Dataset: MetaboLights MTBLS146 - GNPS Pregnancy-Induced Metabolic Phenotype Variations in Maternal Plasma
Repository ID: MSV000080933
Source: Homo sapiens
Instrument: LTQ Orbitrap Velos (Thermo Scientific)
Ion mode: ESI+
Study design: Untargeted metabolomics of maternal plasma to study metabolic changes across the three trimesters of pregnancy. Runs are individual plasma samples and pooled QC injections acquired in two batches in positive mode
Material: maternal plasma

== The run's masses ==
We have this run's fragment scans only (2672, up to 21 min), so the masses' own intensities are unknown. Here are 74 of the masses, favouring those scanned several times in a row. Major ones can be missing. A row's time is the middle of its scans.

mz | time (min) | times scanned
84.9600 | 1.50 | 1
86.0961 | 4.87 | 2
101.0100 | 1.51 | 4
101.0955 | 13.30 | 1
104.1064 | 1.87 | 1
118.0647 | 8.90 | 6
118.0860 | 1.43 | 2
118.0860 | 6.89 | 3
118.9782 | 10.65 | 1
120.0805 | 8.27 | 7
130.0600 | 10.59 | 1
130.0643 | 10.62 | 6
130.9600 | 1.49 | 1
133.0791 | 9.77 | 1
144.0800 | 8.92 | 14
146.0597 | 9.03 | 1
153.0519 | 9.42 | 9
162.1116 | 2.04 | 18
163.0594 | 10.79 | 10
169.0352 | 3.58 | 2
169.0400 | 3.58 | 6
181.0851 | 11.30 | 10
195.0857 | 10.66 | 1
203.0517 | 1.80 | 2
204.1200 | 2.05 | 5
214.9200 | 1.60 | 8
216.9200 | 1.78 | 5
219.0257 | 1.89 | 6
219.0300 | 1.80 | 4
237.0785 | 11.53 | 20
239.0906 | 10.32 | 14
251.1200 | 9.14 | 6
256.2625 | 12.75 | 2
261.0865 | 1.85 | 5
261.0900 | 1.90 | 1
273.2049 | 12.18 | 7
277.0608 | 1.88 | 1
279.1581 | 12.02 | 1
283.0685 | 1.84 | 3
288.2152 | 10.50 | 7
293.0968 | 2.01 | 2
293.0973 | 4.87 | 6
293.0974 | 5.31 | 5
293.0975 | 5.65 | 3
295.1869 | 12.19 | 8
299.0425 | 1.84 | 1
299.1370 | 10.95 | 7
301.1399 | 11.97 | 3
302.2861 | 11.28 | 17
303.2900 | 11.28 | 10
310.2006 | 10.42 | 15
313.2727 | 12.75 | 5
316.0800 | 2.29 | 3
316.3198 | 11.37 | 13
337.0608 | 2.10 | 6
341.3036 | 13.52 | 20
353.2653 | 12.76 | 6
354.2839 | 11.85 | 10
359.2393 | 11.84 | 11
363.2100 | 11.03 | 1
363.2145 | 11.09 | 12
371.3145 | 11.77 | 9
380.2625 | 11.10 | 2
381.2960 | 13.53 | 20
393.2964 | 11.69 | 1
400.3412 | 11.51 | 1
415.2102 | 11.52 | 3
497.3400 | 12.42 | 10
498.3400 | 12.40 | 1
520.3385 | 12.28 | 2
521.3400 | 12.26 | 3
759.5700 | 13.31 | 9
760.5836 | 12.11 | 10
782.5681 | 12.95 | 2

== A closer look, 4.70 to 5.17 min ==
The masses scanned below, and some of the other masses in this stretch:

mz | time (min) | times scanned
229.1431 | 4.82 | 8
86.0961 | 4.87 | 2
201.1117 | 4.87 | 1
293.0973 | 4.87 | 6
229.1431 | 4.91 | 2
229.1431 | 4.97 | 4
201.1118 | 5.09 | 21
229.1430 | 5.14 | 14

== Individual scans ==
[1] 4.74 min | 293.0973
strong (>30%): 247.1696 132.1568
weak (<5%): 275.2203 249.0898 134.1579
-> Ion formula probably C10H17N2O8+. This ion alone may not settle the call. Much of the strong signal is not assigned to this ion.

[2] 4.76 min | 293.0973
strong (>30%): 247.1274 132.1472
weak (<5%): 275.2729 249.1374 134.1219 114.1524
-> Ion formula probably C10H17N2O8+. This ion alone may not settle the call. Much of the strong signal is not assigned to this ion.

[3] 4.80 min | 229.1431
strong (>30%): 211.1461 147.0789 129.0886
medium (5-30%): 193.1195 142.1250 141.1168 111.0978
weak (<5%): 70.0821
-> Ion formula probably C12H21O4+. This scan alone may not settle the call. Much of the strong signal is not assigned to this ion.

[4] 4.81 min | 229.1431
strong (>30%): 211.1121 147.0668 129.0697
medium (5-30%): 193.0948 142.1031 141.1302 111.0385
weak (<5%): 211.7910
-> Ion formula C12H21O4+; adduct and structure open. This scan alone may not settle the call. Much of the strong signal is not assigned to this ion.

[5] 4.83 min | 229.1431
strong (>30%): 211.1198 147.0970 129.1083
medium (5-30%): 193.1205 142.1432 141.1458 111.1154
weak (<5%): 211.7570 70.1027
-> Precursor loses 2 H2O to 193.1205. Ion formula probably C12H21O4+. This scan alone may not settle the call. Much of the strong signal is not assigned to this ion.

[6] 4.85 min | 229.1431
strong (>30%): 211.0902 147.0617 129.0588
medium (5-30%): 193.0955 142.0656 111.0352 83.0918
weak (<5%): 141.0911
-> Ion formula C12H21O4+; adduct and structure open. This scan alone may not settle the call. Much of the strong signal is not assigned to this ion.

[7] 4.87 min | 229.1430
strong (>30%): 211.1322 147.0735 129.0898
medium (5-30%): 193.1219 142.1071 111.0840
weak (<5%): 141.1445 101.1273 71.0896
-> Precursor loses H2O to 211.1322, 2 H2O to 193.1219. Ion formula probably C12H21O4+.

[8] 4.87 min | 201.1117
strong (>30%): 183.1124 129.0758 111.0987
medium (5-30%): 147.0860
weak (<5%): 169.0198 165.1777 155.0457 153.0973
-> Ion formula probably C10H17O4+. This scan alone may not settle the call. Much of the strong signal is not assigned to this ion.

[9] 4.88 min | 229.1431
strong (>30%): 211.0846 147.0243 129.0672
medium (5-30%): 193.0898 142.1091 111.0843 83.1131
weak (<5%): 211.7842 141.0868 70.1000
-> Ion formula probably C12H21O4+. This scan alone may not settle the call. Much of the strong signal is not assigned to this ion.

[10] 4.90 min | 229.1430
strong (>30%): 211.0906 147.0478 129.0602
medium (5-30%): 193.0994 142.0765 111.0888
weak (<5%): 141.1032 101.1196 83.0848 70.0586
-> Ion formula probably C12H21O4+. This scan alone may not settle the call. Much of the strong signal is not assigned to this ion.

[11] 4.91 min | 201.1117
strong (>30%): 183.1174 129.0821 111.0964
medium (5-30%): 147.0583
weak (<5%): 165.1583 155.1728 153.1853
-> Ion formula probably C10H17O4+. This scan alone may not settle the call. Much of the strong signal is not assigned to this ion.

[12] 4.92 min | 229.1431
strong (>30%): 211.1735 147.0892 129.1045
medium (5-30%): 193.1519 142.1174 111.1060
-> Ion formula probably C12H21O4+. This scan alone may not settle the call. Much of the strong signal is not assigned to this ion.

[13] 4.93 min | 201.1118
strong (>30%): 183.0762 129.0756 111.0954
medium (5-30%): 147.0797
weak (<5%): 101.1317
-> Ion formula probably C10H17O4+. This scan alone may not settle the call. Much of the strong signal is not assigned to this ion.

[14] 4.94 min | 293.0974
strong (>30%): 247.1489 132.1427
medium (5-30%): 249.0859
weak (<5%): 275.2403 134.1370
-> Ion formula probably C10H17N2O8+. This ion alone may not settle the call. Much of the strong signal is not assigned to this ion.

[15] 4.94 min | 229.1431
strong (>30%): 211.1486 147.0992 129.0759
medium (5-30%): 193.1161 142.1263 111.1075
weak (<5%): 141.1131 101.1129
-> Ion formula C12H21O4+; adduct and structure open. This scan alone may not settle the call. Much of the strong signal is not assigned to this ion.

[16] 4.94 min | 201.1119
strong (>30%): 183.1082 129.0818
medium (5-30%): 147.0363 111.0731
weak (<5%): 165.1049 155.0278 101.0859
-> Ion formula probably C10H17O4+. This scan alone may not settle the call. Much of the strong signal is not assigned to this ion.

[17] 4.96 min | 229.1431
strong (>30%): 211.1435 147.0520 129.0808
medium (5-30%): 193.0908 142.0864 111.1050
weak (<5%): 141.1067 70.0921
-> Ion formula probably C12H21O4+. This scan alone may not settle the call. Much of the strong signal is not assigned to this ion.

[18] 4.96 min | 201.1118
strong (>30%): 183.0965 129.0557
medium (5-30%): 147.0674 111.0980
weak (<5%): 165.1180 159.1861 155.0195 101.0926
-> Ion formula probably C10H17O4+. This scan alone may not settle the call. Much of the strong signal is not assigned to this ion.

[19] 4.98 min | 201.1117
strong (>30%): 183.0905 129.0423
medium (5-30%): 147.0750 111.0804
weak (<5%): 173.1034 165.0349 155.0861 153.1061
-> Ion formula probably C10H17O4+. This scan alone may not settle the call. Much of the strong signal is not assigned to this ion.

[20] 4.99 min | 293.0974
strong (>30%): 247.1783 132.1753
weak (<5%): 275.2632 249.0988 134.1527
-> Ion formula probably C10H17N2O8+. This ion alone may not settle the call. Much of the strong signal is not assigned to this ion.

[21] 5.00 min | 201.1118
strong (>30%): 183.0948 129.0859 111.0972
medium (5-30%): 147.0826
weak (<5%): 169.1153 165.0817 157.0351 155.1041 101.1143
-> Ion formula probably C10H17O4+. This scan alone may not settle the call. Much of the strong signal is not assigned to this ion.

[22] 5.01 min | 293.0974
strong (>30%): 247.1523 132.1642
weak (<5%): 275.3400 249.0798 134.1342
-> Ion formula probably C10H17N2O8+. This ion alone may not settle the call. Much of the strong signal is not assigned to this ion.

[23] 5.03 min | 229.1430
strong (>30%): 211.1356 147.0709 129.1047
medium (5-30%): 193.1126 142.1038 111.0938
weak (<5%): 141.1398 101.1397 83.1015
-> Ion formula probably C12H21O4+. This scan alone may not settle the call. Much of the strong signal is not assigned to this ion.

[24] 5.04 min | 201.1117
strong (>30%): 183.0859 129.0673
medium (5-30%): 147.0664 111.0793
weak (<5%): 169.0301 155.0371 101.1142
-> Ion formula probably C10H17O4+. This scan alone may not settle the call. Much of the strong signal is not assigned to this ion.

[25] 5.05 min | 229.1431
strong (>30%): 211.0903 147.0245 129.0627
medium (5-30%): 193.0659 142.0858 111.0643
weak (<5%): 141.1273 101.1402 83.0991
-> Ion formula probably C12H21O4+. This scan alone may not settle the call. Much of the strong signal is not assigned to this ion.

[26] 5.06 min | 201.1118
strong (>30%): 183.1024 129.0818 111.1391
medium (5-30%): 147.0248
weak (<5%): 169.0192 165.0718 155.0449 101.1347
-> Precursor loses H2O to 183.1024. Ion formula probably C10H17O4+. This scan alone may not settle the call. Much of the strong signal is not assigned to this ion.

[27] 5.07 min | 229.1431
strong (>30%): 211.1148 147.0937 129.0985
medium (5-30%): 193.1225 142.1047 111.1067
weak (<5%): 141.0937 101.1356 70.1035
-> Precursor loses 2 H2O to 193.1225. Ion formula probably C12H21O4+. This scan alone may not settle the call. Much of the strong signal is not assigned to this ion.

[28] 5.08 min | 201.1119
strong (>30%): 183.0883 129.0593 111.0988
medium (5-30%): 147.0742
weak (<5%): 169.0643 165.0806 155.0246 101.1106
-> Ion formula probably C10H17O4+. This scan alone may not settle the call. Much of the strong signal is not assigned to this ion.

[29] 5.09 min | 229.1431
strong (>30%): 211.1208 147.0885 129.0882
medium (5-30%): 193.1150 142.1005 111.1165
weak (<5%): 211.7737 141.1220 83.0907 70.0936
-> Ion formula probably C12H21O4+. This scan alone may not settle the call. Much of the strong signal is not assigned to this ion.

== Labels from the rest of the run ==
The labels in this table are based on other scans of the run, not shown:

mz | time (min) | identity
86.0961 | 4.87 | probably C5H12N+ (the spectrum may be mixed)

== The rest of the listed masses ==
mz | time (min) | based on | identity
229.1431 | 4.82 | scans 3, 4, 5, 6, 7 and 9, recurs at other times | tentatively C12H21O4+ (the spectrum may be mixed) (perhaps background, or a peak's tail)
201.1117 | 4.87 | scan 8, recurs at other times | tentatively C10H17O4+ (the spectrum may be mixed) (perhaps background, or a peak's tail)
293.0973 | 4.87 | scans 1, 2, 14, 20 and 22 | tentatively C10H17N2O8+ (the spectrum may be mixed)
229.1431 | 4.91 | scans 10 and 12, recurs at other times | tentatively C12H21O4+ (the spectrum may be mixed) (perhaps background, or a peak's tail)
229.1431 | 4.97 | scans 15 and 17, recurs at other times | probably C12H21O4+ (the spectrum may be mixed) (perhaps background, or a peak's tail)
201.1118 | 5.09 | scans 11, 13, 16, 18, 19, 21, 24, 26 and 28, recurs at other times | tentatively C10H17O4+ (the spectrum may be mixed) (perhaps background, or a peak's tail)
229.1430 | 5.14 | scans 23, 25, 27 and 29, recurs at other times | tentatively C12H21O4+ (the spectrum may be mixed) (perhaps background, or a peak's tail)